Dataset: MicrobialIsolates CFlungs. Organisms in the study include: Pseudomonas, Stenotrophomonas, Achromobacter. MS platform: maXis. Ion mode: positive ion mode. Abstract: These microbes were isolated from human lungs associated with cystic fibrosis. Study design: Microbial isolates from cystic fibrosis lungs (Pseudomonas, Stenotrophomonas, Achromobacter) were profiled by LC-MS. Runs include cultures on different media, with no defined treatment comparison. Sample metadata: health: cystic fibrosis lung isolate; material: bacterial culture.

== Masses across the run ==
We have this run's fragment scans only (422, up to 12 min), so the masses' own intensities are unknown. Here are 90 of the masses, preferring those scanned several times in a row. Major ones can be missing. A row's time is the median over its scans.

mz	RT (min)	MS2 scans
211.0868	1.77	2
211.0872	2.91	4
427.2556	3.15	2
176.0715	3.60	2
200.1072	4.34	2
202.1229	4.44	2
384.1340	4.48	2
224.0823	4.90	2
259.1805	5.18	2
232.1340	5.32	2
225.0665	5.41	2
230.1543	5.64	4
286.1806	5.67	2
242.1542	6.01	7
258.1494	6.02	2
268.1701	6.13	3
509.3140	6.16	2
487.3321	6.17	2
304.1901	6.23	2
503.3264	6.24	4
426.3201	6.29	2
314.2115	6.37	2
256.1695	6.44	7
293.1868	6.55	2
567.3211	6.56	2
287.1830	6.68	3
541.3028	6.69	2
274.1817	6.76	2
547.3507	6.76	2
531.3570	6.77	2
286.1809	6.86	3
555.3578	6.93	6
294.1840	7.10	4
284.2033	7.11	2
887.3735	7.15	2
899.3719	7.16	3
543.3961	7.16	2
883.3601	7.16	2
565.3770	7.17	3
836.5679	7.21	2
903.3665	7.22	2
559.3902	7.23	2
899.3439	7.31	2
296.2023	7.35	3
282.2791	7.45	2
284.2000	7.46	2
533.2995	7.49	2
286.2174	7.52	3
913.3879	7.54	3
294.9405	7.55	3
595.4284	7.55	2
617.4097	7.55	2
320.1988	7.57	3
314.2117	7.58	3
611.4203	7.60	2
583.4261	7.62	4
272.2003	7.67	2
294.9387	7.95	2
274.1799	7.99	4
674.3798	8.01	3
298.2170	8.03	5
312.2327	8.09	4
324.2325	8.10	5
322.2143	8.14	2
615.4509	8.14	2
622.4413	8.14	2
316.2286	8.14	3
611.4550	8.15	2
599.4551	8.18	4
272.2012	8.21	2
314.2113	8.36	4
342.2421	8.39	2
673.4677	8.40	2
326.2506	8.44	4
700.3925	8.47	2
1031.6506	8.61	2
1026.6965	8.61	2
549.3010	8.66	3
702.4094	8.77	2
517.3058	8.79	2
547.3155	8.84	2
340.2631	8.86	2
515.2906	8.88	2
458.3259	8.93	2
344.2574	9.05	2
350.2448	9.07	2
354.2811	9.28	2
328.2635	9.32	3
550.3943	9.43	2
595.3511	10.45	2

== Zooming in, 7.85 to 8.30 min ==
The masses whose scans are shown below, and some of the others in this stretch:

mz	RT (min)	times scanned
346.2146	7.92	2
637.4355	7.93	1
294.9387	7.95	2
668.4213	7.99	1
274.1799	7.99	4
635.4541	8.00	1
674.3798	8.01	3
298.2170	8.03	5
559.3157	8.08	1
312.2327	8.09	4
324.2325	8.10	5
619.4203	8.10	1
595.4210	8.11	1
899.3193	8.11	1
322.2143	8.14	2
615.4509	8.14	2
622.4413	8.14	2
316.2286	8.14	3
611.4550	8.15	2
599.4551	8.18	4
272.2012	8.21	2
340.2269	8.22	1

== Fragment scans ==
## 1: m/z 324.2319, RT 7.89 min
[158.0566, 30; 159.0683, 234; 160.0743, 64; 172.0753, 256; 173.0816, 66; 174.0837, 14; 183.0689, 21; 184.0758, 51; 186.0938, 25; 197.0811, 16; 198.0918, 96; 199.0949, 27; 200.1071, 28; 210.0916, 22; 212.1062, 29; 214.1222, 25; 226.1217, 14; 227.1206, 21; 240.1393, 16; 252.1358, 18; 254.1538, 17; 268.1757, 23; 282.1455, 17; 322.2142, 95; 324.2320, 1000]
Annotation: Composition C22H30NO+; not identified further.
Peak formulas, by exact mass: 324.2320: precursor; 254.1538: C17H20NO+; 252.1358: C17H18NO+; 240.1393: C16H18NO+; 226.1217: C15H16NO+; 214.1222: C14H16NO+; 212.1062: C14H14NO+; 210.0916: C14H12NO+; 200.1071: C13H14NO+; 198.0918: C13H12NO+; 184.0758: C12H10NO+; 172.0753: C11H10NO+

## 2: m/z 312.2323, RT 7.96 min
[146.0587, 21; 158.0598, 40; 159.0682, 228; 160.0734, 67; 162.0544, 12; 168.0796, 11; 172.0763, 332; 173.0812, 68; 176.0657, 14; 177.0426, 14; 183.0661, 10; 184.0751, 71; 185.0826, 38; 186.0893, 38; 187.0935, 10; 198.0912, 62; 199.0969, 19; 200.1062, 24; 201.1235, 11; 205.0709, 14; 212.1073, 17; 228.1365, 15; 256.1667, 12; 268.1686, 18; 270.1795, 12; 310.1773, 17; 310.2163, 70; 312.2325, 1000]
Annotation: Likely formula C21H29NO ([M+H]+, ion C21H30NO+). Likely class: Quinolines and derivatives.
Peak formulas, by exact mass: 312.2325: precursor; 268.1686: C18H22NO+; 228.1365: C15H18NO+; 212.1073: C14H14NO+; 200.1062: C13H14NO+; 198.0912: C13H12NO+; 184.0751: C12H10NO+; 172.0763: C11H10NO+; 158.0598: C10H8NO+; 146.0587: C9H8NO+
Chance of each structure for C21H29NO [M+H]+: 2-(3'-(2'-hexylcyclopropyl)propyl)-4-hydroxyquinoline, CCCCCCC1CC1CCCc1cc(=O)c2ccccc2[nH]1: 0.08; CCCCCCCCCC=CCc1cc(=O)c2ccccc2[nH]1 (in silico): 0.07; something else: 0.85

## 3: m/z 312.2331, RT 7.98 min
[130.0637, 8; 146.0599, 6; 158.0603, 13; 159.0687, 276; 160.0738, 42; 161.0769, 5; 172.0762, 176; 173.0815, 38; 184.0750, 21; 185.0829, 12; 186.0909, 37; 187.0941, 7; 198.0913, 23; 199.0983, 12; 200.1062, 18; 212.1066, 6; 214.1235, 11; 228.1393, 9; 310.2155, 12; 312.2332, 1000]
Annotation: Likely formula C21H29NO ([M+H]+, ion C21H30NO+).
Peak formulas, by exact mass: 312.2332: precursor; 200.1062: C13H14NO+; 198.0913: C13H12NO+; 186.0909: C12H12NO+; 184.0750: C12H10NO+; 172.0762: C11H10NO+; 158.0603: C10H8NO+
Chance of each structure for C21H29NO [M+H]+: 2-(3'-(2'-hexylcyclopropyl)propyl)-4-hydroxyquinoline, CCCCCCC1CC1CCCc1cc(=O)c2ccccc2[nH]1: 0.08; CCCCCCCCCC=CCc1cc(=O)c2ccccc2[nH]1 (in silico): 0.07; something else: 0.85

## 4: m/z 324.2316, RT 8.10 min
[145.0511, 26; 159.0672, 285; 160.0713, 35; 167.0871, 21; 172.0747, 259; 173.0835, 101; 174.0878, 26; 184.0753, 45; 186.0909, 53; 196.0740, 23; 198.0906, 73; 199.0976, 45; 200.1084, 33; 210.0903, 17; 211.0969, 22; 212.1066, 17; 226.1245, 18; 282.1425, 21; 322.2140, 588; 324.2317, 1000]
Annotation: Composition C22H30NO+; not identified further. Likely class: Quinolines and derivatives.
Peak formulas, by exact mass: 324.2317: precursor; 200.1084: C13H14NO+; 198.0906: C13H12NO+; 186.0909: C12H12NO+; 184.0753: C12H10NO+; 172.0747: C11H10NO+

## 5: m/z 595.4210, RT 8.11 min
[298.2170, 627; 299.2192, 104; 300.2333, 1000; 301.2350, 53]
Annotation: Tentative composition C40H55N2O2+. This ion alone may not settle the call.
Peak formulas, by exact mass: 300.2333: C20H30NO+; 298.2170: C20H28NO+

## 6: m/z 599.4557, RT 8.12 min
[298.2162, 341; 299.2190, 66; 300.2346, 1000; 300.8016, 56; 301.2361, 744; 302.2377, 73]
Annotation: Tentative composition C40H59N2O2+.
Peak formulas, by exact mass: 300.2346: C20H30NO+; 298.2162: C20H28NO+

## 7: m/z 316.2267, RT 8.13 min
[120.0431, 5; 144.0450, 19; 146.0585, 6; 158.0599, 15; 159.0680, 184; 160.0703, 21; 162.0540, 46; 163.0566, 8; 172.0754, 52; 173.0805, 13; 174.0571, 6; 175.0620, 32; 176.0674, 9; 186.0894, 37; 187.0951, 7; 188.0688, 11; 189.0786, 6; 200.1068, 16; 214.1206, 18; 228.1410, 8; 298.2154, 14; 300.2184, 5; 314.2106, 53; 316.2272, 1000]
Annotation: Composition C20H30NO2+; not identified further. Likely class: Quinolines and derivatives.
Peak formulas, by exact mass: 316.2272: precursor; 298.2154: C20H28NO+; 214.1206: C14H16NO+; 200.1068: C13H14NO+; 188.0688: C11H10NO2+; 172.0754: C11H10NO+; 162.0540: C9H8NO2+; 158.0599: C10H8NO+; 144.0450: C9H6NO+

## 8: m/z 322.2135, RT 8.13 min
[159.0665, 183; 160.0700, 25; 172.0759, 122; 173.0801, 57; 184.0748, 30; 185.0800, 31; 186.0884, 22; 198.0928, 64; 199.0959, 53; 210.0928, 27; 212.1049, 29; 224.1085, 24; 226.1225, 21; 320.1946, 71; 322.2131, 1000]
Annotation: [M+Na]+ of C20H29NO; a weak lead is 2-Undecyl-4(1H)-quinolinone, CCCCCCCCCCCc1cc(=O)c2ccccc2[nH]1 or something close to it.
Peak formulas, by exact mass: 322.2131: precursor; 186.0884: C10H13NNaO+; 172.0759: C11H10NO+

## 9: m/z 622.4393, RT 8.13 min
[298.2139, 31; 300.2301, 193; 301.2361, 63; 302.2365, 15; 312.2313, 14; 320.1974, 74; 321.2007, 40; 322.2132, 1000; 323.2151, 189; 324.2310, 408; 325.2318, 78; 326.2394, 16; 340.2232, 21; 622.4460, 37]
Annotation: Ranked ion formulas (unconfirmed): C32H65NO8P+, score 0.08.

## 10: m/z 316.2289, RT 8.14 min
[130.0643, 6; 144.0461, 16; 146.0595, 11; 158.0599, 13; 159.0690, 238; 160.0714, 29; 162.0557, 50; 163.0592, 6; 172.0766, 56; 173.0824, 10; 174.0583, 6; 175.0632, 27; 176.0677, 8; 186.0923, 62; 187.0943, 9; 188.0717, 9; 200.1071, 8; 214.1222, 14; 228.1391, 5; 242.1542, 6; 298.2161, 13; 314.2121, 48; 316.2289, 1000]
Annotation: Composition C20H30NO2+; not identified further.
Peak formulas, by exact mass: 316.2289: precursor; 298.2161: C20H28NO+; 214.1222: C14H16NO+; 186.0923: C12H12NO+; 172.0766: C11H10NO+; 162.0557: C9H8NO2+; 158.0599: C10H8NO+; 146.0595: C9H8NO+; 144.0461: C9H6NO+

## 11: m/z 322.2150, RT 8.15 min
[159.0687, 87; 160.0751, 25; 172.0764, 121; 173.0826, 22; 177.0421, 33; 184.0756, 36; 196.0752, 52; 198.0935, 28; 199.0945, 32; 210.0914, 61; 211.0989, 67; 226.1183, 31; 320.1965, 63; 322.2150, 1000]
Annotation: [M+Na]+ of C20H29NO; a weak lead is 2-Undecyl-4(1H)-quinolinone, CCCCCCCCCCCc1cc(=O)c2ccccc2[nH]1 or something close to it.
Peak formulas, by exact mass: 322.2150: precursor; 226.1183: C13H17NNaO+; 196.0752: C11H11NNaO+; 172.0764: C11H10NO+

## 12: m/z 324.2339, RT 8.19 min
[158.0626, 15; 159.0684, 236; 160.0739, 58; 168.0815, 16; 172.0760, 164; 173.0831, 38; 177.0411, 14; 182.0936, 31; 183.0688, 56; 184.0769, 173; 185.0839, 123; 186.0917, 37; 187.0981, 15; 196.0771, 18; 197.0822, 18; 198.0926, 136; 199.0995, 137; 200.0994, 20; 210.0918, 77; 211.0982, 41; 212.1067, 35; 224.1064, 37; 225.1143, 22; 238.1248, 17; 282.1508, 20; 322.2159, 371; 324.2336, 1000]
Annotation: Ranked ion formulas (unconfirmed): C22H30NO+, score 0.74. If right, neutral C22H29NO, [M+H]+. Assuming C22H30NO+: fragments: 238.1248 C16H16NO+, 224.1064 C15H14NO+, 212.1067 C14H14NO+, 210.0918 C14H12NO+, 198.0926 C13H12NO+, 196.0771 C13H10NO+, 186.0917 C12H12NO+, 184.0769 C12H10NO+, 172.0760 C11H10NO+, 168.0815 C12H10N+. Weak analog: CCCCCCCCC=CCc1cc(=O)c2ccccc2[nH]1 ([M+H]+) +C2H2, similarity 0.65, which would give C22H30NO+.

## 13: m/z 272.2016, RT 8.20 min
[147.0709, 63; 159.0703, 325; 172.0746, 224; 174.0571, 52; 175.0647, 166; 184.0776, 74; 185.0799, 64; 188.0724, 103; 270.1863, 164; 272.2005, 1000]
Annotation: Composition C18H26NO+; not identified further. This scan alone may not settle the call.

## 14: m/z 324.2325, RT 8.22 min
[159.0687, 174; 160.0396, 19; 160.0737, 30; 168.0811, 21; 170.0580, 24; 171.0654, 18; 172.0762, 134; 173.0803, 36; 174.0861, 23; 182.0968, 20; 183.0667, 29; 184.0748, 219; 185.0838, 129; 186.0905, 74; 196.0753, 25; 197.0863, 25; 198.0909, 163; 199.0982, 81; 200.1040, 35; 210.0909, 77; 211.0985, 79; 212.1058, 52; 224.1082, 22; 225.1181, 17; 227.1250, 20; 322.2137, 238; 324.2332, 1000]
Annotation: Ranked ion formulas (unconfirmed): C22H30NO+, score 0.84. If right, neutral C22H29NO, [M+H]+. Assuming C22H30NO+: fragment formulas: 224.1082 C15H14NO+, 212.1058 C14H14NO+, 210.0909 C14H12NO+, 198.0909 C13H12NO+, 196.0753 C13H10NO+, 186.0905 C12H12NO+, 184.0748 C12H10NO+, 182.0968 C13H12N+, 172.0762 C11H10NO+, 168.0811 C12H10N+. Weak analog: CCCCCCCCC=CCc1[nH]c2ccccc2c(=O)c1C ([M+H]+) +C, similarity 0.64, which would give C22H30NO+.

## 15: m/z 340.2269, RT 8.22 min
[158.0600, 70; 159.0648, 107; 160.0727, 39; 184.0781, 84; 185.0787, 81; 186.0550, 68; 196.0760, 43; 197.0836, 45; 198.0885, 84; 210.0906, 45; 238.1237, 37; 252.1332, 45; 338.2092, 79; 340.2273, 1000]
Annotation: Likely formula C22H29NO2 ([M+H]+, ion C22H30NO2+).

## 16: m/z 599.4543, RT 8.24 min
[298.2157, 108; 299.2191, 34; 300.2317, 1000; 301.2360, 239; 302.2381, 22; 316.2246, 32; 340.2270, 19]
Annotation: Elutes with scan 8, and the two masses fit one molecule, C20H29NO, as [M+Na]+ there and [2M+H]+ here. That would make the ion C40H59N2O2+.
Peak formulas, by exact mass: 300.2317: C20H30NO+; 298.2157: C20H28NO+

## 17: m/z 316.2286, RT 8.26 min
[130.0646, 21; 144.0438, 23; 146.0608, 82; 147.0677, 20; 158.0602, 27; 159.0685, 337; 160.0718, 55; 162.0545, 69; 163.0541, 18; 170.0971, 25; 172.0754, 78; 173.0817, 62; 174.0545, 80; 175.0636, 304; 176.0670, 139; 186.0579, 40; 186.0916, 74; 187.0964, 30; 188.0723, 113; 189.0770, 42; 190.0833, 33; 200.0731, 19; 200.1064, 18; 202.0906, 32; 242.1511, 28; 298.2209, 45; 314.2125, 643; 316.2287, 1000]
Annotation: Likely formula C20H29NO2 ([M+H]+, ion C20H30NO2+). Likely class: Quinolines and derivatives.
Peak formulas, by exact mass: 316.2287: precursor; 188.0723: C11H10NO2+; 186.0916: C12H12NO+; 174.0545: C10H8NO2+; 172.0754: C11H10NO+; 162.0545: C9H8NO2+; 158.0602: C10H8NO+; 146.0608: C9H8NO+
Chance of each structure for C20H29NO2 [M+H]+: 1-hydroxy-2-undecylquinolin-4-one, CCCCCCCCCCCc1cc(=O)c2ccccc2n1O: 0.46; 3-hydroxy-2-undecyl-1H-quinolin-4-one, CCCCCCCCCCCc1[nH]c2ccccc2c(=O)c1O: 0.06; 2-decyl-1-hydroxy-3-methylquinolin-4-one, CCCCCCCCCCc1c(C)c(=O)c2ccccc2n1O: 0.04; something else: 0.44

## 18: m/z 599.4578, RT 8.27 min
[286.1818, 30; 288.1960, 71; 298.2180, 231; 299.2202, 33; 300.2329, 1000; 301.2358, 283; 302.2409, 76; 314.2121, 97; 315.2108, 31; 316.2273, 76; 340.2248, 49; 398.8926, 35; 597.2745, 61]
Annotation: Comes out with scan 8, and together they fit one molecule, C20H29NO, as [M+Na]+ there and [2M+H]+ here. So this ion is probably C40H59N2O2+.
Peak formulas, by exact mass: 340.2248: C22H30NO2+; 316.2273: C20H30NO2+; 314.2121: C20H28NO2+; 300.2329: C20H30NO+; 298.2180: C20H28NO+; 288.1960: C18H26NO2+

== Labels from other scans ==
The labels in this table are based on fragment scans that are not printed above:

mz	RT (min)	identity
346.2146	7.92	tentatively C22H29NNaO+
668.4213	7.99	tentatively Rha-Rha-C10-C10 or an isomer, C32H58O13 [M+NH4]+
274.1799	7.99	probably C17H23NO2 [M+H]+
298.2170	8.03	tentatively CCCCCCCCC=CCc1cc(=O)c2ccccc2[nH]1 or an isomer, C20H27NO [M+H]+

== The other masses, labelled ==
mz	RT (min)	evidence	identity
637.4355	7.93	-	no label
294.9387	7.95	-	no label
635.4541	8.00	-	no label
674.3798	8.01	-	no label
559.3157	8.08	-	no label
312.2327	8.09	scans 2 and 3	probably C21H29NO [M+H]+
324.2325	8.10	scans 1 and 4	C22H30NO+
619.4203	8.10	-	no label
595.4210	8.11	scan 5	tentatively C40H55N2O2+
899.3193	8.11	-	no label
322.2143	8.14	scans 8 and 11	tentatively 2-Undecyl-4(1H)-quinolinone or an isomer, C20H29NO [M+Na]+
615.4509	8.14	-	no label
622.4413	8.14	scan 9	no label
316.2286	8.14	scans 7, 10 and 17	probably C20H29NO2 [M+H]+
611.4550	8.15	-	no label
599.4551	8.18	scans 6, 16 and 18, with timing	probably [2M+H]+ of the molecule that gives 322.2143 (tentatively 2-Undecyl-4(1H)-quinolinone or an isomer)
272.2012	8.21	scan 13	probably C18H26NO+
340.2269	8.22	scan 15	probably C22H29NO2 [M+H]+

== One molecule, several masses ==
- At 8.14 min, 2 masses probably come from one molecule, tentatively 2-Undecyl-4(1H)-quinolinone or an isomer (C20H29NO): 322.2143 [M+Na]+ and 599.4551 [2M+H]+.